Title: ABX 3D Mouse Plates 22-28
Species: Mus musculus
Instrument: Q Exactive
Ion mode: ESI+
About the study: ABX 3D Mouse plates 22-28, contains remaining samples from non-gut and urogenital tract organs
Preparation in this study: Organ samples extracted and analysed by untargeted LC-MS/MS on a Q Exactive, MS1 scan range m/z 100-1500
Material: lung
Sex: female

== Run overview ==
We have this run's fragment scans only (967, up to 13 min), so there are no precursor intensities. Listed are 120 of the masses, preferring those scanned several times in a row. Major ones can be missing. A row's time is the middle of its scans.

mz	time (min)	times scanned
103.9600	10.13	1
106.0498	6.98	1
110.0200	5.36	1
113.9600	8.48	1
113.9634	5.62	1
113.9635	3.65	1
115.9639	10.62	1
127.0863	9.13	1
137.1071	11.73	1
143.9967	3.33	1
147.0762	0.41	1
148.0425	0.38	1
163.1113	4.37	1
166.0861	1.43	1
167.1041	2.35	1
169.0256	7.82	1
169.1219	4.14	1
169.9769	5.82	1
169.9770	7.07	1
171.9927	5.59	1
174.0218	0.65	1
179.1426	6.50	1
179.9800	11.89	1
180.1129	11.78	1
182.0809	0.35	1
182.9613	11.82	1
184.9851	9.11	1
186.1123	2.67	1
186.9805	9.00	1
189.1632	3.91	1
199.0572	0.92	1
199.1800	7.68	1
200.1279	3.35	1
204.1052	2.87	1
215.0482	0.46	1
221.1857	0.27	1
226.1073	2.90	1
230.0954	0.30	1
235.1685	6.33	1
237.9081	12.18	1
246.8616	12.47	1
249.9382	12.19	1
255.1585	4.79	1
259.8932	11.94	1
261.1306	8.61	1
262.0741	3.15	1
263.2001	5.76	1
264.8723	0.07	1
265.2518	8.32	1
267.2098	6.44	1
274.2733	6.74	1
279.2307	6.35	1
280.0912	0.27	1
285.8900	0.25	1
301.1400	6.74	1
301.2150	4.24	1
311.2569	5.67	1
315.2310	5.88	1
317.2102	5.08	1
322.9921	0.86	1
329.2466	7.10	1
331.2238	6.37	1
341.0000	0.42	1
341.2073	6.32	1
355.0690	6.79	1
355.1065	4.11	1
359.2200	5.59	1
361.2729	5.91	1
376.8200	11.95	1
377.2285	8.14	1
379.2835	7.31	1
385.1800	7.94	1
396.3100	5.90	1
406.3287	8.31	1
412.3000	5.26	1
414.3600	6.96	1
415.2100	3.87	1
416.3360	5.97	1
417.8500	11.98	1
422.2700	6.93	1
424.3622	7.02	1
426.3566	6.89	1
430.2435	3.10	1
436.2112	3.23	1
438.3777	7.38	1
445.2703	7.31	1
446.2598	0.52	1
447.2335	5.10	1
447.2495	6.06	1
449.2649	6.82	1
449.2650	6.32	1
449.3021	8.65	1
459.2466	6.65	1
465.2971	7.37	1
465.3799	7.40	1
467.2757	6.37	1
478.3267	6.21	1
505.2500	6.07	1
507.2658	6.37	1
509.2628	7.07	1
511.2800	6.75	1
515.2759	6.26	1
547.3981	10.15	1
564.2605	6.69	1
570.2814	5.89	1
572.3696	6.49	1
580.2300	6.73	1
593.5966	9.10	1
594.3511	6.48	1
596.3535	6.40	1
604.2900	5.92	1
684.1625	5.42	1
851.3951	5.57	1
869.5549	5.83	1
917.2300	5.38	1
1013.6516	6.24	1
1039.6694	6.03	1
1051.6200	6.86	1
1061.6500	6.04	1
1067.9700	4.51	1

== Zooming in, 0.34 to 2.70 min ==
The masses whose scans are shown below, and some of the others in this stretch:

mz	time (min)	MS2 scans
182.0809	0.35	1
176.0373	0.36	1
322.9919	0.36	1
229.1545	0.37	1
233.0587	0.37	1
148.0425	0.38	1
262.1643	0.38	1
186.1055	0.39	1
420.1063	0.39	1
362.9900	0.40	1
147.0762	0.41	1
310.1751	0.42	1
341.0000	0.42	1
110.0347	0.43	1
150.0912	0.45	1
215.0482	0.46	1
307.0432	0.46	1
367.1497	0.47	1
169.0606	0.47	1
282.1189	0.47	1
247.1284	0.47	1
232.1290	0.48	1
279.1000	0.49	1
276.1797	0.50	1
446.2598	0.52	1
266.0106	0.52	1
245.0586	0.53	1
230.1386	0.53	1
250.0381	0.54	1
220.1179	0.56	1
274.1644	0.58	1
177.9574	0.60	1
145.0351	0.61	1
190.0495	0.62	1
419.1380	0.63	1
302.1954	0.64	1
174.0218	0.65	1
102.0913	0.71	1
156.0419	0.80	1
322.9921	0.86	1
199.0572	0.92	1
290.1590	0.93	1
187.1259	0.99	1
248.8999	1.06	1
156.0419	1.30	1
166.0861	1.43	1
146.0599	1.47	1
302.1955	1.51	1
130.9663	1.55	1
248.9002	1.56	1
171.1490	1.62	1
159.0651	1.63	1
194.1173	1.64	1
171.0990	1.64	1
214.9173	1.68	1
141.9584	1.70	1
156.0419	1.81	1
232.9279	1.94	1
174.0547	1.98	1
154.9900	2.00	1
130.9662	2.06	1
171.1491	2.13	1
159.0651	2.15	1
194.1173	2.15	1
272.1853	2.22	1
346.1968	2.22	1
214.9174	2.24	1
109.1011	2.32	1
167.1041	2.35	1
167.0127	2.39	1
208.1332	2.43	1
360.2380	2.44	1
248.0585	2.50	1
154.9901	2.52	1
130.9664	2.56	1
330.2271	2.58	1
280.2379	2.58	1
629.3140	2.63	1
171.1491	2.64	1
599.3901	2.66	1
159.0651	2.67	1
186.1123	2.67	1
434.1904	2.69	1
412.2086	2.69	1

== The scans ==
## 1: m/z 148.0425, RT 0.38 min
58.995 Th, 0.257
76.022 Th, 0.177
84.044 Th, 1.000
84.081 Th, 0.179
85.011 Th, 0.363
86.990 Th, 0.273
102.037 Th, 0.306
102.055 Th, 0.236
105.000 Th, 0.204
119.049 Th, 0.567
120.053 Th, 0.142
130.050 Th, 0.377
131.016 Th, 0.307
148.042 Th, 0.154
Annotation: Mass differences fit NH3 to 131.016, CH2O2 to 102.037. Likely formula C5H9NO2S ([M+H]+, ion C5H10NO2S+). Estimated probability 0.83. Class: Carboxylic acids and derivatives.

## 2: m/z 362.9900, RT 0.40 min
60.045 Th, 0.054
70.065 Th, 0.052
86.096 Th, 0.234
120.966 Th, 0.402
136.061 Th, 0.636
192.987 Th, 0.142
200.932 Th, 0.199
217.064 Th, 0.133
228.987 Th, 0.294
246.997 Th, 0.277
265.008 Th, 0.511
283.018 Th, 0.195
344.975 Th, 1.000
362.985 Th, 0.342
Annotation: Fragments with one fitting formula: 136.061 C5H6N5+, 86.096 C5H12N+, 70.065 C4H8N+, 60.045 C2H6NO+. Possible markers: 136.061 (protonated adenine), 86.096 (leucine or isoleucine immonium).

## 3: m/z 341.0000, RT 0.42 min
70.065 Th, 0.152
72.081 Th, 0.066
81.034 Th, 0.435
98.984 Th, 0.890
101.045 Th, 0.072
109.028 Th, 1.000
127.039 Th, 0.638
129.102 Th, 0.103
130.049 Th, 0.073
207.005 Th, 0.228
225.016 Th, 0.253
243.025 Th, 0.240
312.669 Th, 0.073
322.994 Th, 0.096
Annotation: Fragments with one fitting formula: 129.102 C6H13N2O+, 127.039 C6H7O3+, 109.028 C6H5O2+, 81.034 C5H5O+, 70.065 C4H8N+. Possible markers: 70.065 (proline immonium).

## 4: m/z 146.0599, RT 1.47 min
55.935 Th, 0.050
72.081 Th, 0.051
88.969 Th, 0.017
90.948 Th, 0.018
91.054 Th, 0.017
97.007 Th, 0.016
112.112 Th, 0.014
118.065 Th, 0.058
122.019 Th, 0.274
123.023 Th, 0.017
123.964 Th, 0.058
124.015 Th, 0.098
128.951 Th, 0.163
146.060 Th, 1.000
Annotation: Mass differences fit CO to 118.065. Composition C9H8NO+; not identified further. This scan alone may not settle the call.

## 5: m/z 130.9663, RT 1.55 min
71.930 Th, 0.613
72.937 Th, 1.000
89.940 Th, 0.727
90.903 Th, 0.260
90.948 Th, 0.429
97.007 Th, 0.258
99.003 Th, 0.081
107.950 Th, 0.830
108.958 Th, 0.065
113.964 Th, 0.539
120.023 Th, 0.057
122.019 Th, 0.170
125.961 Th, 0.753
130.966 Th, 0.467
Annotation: Probably not a sample metabolite as such: iron adduct ion, FeC2H5NO2+. Estimated probability 0.97.

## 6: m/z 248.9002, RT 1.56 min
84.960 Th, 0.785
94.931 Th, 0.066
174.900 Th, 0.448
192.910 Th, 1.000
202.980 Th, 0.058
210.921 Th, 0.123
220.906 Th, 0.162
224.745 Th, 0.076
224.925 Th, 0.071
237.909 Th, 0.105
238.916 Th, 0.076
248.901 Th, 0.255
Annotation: Likely inorganic or metal-containing ion. Estimated probability 0.80.

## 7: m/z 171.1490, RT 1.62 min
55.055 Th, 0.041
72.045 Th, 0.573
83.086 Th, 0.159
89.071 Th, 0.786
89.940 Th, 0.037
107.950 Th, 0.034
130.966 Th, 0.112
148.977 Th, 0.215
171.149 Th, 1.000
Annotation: Likely formula C9H18N2O ([M+H]+, ion C9H19N2O+). Estimated probability 0.89.
Chance of each structure for C9H18N2O [M+H]+: 0.14 3-Cyclohexyl-1,1-dimethylurea, CN(C)C(=O)NC1CCCCC1; 0.86 none of these

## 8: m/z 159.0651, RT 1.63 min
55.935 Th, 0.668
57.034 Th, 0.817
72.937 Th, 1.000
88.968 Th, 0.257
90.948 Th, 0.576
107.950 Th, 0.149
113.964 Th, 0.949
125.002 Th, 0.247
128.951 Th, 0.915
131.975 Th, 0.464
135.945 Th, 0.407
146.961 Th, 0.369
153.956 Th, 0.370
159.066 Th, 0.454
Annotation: Tentative composition C7H11O4+. This scan alone may not settle the call. Much of the strong signal is not assigned to this ion.

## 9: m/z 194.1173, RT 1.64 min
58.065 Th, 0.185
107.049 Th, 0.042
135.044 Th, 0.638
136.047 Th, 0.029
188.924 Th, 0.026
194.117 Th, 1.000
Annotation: Mass differences fit C3H9N to 135.044. [M]+ of C11H16NO2; best candidate, uncertain: (4-carboxyphenyl)methyl-trimethylazanium, C[N+](C)(C)Cc1ccc(C(=O)O)cc1. Estimated probability 0.58.
Chance of each structure for C11H16NO2 [M]+: 0.58 (4-carboxyphenyl)methyl-trimethylazanium, C[N+](C)(C)Cc1ccc(C(=O)O)cc1; 0.06 (3-carboxyphenyl)methyl-trimethylazanium, C[N+](C)(C)Cc1cccc(C(=O)O)c1; 0.36 none of these

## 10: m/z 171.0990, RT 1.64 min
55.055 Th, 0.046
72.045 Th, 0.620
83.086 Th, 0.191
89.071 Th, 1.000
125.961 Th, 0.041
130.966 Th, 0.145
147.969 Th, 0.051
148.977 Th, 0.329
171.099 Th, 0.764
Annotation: Unknown.

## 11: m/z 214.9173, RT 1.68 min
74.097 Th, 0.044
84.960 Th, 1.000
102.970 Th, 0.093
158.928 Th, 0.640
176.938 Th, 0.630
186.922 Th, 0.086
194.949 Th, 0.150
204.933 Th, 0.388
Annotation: Likely inorganic or metal-containing ion. Estimated probability 0.80.

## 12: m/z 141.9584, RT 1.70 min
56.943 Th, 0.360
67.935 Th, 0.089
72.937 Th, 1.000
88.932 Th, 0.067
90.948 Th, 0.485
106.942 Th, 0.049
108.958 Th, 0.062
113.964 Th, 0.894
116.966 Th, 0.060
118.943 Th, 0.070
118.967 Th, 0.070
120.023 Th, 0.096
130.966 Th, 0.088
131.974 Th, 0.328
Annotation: Likely inorganic or metal-containing ion. Estimated probability 0.80.

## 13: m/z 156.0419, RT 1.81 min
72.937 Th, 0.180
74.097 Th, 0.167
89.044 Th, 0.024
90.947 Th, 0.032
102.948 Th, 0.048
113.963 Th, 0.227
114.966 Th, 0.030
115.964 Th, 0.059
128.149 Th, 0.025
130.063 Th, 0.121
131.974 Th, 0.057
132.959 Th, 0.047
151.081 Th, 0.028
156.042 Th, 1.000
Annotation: Likely inorganic or metal-containing ion. This scan alone may not settle the call. Estimated probability 0.78.

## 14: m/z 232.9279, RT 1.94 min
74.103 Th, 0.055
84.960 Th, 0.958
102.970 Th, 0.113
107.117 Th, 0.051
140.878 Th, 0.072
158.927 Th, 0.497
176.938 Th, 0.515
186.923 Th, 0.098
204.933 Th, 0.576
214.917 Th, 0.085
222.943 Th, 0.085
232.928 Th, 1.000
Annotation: Likely inorganic or metal-containing ion. Estimated probability 0.80.

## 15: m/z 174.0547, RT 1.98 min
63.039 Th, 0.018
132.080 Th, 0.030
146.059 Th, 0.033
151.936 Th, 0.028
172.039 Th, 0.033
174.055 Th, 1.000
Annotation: Mass differences fit CO to 146.059. Likely formula C10H7NO2 ([M+H]+, ion C10H8NO2+).

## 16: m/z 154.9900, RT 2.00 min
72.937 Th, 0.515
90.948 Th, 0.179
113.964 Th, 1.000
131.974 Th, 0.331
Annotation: Likely inorganic or metal-containing ion. Estimated probability 0.80.

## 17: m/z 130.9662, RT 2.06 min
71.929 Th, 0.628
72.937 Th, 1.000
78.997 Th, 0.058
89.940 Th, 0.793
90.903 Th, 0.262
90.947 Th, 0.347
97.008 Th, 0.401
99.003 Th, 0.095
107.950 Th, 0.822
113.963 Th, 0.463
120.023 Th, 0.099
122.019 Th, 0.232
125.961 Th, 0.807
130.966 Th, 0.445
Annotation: Probably not a sample metabolite as such: iron adduct ion, FeC2H5NO2+. Estimated probability 0.97.

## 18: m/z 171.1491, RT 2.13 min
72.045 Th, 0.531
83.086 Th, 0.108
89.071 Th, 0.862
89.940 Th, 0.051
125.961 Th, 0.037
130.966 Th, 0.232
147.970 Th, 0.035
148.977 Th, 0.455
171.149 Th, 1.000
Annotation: Fragments: 89.071 C3H9N2O+, 72.045 C3H6NO+. [M+H]+ of C9H18N2O; best candidate, uncertain: 3-Cyclohexyl-1,1-dimethylurea, CN(C)C(=O)NC1CCCCC1. Estimated probability 0.59.
Chance of each structure for C9H18N2O [M+H]+: 0.59 3-Cyclohexyl-1,1-dimethylurea, CN(C)C(=O)NC1CCCCC1; 0.41 none of these

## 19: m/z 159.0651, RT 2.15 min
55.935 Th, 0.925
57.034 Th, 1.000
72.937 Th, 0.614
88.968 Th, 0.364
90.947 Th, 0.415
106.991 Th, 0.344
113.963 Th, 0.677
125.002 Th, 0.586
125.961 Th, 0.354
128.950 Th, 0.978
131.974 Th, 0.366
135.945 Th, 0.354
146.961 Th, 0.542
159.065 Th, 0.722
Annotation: Tentative composition C7H11O4+. This scan alone may not settle the call. Much of the strong signal is not assigned to this ion.

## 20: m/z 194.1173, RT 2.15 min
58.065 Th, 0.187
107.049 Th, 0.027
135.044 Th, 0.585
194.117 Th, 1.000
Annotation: Mass differences fit C3H9N to 135.044. Assigned ions: 135.044 C8H7O2+, 107.049 C7H7O+, 58.065 C3H8N+. [M]+ of C11H16NO2; best candidate, uncertain: (4-carboxyphenyl)methyl-trimethylazanium, C[N+](C)(C)Cc1ccc(C(=O)O)cc1. Estimated probability 0.58.
Chance of each structure for C11H16NO2 [M]+: 0.58 (4-carboxyphenyl)methyl-trimethylazanium, C[N+](C)(C)Cc1ccc(C(=O)O)cc1; 0.06 (3-carboxyphenyl)methyl-trimethylazanium, C[N+](C)(C)Cc1cccc(C(=O)O)c1; 0.36 none of these

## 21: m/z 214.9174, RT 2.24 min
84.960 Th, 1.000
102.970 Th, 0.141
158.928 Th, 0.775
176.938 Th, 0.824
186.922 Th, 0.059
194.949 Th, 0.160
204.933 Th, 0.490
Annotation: Likely inorganic or metal-containing ion. Estimated probability 0.80.

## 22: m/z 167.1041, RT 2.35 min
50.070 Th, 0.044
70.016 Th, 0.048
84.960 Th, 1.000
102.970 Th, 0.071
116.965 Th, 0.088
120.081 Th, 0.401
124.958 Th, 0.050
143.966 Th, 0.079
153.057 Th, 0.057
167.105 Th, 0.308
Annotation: Likely inorganic or metal-containing ion. Estimated probability 0.80.

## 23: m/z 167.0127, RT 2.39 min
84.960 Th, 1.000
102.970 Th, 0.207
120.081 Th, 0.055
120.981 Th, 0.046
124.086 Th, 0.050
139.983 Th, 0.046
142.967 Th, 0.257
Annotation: Probably not a sample metabolite as such: calcium adduct ion, CaC5H7N2O2+. Estimated probability 0.86.

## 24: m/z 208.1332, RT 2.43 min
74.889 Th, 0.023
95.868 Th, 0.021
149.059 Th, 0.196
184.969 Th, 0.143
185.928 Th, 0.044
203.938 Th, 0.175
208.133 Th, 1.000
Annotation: Mass differences fit C3H9N to 149.059. Tentative composition C12H18NO2+.

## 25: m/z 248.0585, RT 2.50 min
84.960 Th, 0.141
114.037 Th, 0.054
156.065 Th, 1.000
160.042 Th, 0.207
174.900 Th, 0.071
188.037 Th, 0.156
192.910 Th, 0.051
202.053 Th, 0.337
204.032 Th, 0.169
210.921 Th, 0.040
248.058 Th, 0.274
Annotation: Mass differences fit CH2O2 to 202.053, C2H4O2 to 188.037. Fragments with one fitting formula: 156.065 C7H10NO3+. Formula candidates: C9H14NO5S+, score 0.90. If right, neutral C9H13NO5S, [M+H]+.

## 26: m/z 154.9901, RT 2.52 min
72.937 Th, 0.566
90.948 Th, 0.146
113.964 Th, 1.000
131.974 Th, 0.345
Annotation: Likely inorganic or metal-containing ion. Estimated probability 0.80.

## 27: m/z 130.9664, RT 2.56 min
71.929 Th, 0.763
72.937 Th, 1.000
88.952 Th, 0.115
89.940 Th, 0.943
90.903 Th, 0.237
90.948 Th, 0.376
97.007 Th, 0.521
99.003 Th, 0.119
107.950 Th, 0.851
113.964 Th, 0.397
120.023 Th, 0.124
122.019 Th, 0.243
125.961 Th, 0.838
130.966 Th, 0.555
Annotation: Probably not a sample metabolite as such: iron adduct ion, FeC2H5NO2+. Estimated probability 0.97.

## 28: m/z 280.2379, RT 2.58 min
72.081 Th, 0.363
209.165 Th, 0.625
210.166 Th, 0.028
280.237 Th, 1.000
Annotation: Fragment formulas: 209.165 C12H21N2O+, 72.081 C4H10N+. Tentative composition C16H30N3O+. Estimated probability 0.58.

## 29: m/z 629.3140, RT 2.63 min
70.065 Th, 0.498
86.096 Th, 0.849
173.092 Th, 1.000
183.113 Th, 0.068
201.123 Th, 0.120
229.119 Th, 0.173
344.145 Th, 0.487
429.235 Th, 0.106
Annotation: Likely formula C27H44N6O11 ([M+H]+, ion C27H45N6O11+). Estimated probability 0.75.

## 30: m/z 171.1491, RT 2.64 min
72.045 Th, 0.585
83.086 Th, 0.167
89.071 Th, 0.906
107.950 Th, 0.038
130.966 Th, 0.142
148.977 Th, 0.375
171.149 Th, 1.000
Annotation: Fragments: 89.071 C3H9N2O+, 83.086 C6H11+, 72.045 C3H6NO+. Likely formula C9H18N2O ([M+H]+, ion C9H19N2O+). Estimated probability 0.89.
Chance of each structure for C9H18N2O [M+H]+: 0.14 3-Cyclohexyl-1,1-dimethylurea, CN(C)C(=O)NC1CCCCC1; 0.86 none of these

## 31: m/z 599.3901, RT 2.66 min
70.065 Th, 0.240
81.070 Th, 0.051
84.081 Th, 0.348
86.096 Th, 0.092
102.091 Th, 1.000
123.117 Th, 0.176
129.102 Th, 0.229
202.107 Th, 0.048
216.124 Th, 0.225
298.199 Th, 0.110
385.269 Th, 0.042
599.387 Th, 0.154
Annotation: Fragments with one fitting formula: 123.117 C9H15+, 102.091 C5H12NO+, 86.096 C5H12N+, 84.081 C5H10N+, 70.065 C4H8N+. Possible markers: 84.081 (lysine or pipecolate immonium), 70.065 (proline immonium).

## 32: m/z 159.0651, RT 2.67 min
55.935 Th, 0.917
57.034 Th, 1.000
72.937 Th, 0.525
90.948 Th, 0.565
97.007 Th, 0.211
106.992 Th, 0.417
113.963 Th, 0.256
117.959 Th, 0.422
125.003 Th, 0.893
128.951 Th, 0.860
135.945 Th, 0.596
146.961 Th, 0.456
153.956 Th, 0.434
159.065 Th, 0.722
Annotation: Tentative composition C7H11O4+. Much of the strong signal is not assigned to this ion.

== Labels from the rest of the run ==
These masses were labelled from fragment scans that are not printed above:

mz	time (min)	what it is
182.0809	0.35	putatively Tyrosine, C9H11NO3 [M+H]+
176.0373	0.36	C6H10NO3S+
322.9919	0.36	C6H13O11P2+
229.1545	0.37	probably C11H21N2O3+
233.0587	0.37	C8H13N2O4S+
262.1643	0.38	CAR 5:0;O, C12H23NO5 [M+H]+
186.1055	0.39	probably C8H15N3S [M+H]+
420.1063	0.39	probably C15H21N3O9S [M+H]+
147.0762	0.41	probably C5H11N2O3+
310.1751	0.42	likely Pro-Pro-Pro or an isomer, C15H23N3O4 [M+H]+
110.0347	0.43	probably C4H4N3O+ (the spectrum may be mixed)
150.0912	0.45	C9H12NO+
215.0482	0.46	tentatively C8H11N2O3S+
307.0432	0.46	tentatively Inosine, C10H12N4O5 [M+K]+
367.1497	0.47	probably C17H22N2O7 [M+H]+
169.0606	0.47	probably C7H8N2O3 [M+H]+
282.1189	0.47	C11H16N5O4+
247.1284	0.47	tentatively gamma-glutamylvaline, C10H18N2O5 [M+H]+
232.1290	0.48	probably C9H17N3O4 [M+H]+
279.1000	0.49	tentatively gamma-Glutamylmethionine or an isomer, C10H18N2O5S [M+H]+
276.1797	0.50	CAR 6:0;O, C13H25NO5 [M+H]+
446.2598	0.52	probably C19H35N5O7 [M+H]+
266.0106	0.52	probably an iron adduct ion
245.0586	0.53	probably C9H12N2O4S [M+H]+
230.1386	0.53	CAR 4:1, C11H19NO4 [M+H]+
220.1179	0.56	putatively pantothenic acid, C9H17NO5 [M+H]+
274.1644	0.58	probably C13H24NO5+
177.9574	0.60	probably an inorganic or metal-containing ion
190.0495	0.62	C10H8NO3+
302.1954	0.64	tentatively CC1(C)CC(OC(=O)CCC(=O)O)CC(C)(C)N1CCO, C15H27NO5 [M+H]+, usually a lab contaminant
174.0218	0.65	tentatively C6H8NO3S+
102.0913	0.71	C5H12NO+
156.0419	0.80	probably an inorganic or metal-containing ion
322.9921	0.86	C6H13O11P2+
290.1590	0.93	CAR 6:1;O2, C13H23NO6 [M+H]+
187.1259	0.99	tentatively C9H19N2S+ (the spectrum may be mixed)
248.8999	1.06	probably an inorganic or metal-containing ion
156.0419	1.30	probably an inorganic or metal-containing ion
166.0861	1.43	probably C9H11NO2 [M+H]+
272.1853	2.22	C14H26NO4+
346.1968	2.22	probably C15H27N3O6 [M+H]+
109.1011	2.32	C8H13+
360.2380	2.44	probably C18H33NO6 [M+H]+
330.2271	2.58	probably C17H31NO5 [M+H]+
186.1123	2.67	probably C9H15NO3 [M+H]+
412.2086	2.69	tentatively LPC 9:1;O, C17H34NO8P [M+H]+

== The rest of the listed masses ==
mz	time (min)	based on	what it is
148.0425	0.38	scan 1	probably C5H9NO2S [M+H]+
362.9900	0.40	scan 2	unassigned
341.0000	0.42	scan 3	unassigned
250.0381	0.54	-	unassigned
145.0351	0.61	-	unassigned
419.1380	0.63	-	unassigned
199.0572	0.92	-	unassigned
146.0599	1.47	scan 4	probably C9H8NO+
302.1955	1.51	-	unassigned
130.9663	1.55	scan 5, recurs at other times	probably an iron adduct ion (perhaps background, or a peak's tail)
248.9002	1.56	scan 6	probably an inorganic or metal-containing ion
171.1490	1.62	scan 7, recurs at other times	probably C9H18N2O [M+H]+ (perhaps background, or a peak's tail)
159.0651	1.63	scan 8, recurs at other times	tentatively C7H11O4+ (the spectrum may be mixed) (perhaps background, or a peak's tail)
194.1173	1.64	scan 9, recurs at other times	tentatively (4-carboxyphenyl)methyl-trimethylazanium, C11H16NO2 [M]+, usually a lab contaminant (perhaps background, or a peak's tail)
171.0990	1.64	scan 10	unassigned
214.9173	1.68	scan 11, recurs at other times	probably an inorganic or metal-containing ion (perhaps background, or a peak's tail)
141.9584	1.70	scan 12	probably an inorganic or metal-containing ion
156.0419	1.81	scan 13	probably an inorganic or metal-containing ion
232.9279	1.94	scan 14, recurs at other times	probably an inorganic or metal-containing ion (perhaps background, or a peak's tail)
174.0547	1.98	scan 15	probably C10H7NO2 [M+H]+
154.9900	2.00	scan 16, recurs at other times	probably an inorganic or metal-containing ion (perhaps background, or a peak's tail)
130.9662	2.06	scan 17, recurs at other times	probably an iron adduct ion (perhaps background, or a peak's tail)
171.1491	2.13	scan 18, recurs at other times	tentatively 3-Cyclohexyl-1,1-dimethylurea, C9H18N2O [M+H]+ (perhaps background, or a peak's tail)
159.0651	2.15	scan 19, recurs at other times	tentatively C7H11O4+ (the spectrum may be mixed) (perhaps background, or a peak's tail)
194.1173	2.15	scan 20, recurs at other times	tentatively (4-carboxyphenyl)methyl-trimethylazanium, C11H16NO2 [M]+, usually a lab contaminant (perhaps background, or a peak's tail)
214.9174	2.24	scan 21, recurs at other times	probably an inorganic or metal-containing ion (perhaps background, or a peak's tail)
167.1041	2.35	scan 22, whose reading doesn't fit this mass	unassigned
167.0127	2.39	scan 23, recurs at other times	probably a calcium adduct ion (perhaps background, or a peak's tail)
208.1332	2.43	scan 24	tentatively C12H18NO2+
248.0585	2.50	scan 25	unassigned
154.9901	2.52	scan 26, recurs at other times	probably an inorganic or metal-containing ion (perhaps background, or a peak's tail)
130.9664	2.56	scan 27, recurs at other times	probably an iron adduct ion (perhaps background, or a peak's tail)
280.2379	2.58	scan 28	tentatively C16H30N3O+
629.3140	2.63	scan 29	probably C27H44N6O11 [M+H]+
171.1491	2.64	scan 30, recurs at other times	probably C9H18N2O [M+H]+ (perhaps background, or a peak's tail)
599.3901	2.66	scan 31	unassigned
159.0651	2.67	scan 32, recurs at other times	tentatively C7H11O4+ (the spectrum may be mixed) (perhaps background, or a peak's tail)
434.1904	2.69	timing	probably [M+Na]+ of the molecule that gives 412.2086 (tentatively LPC 9:1;O)

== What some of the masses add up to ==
- At 2.69 min, 2 masses probably come from one molecule, tentatively LPC 9:1;O (C17H34NO8P): 412.2086 [M+H]+ and 434.1904 [M+Na]+.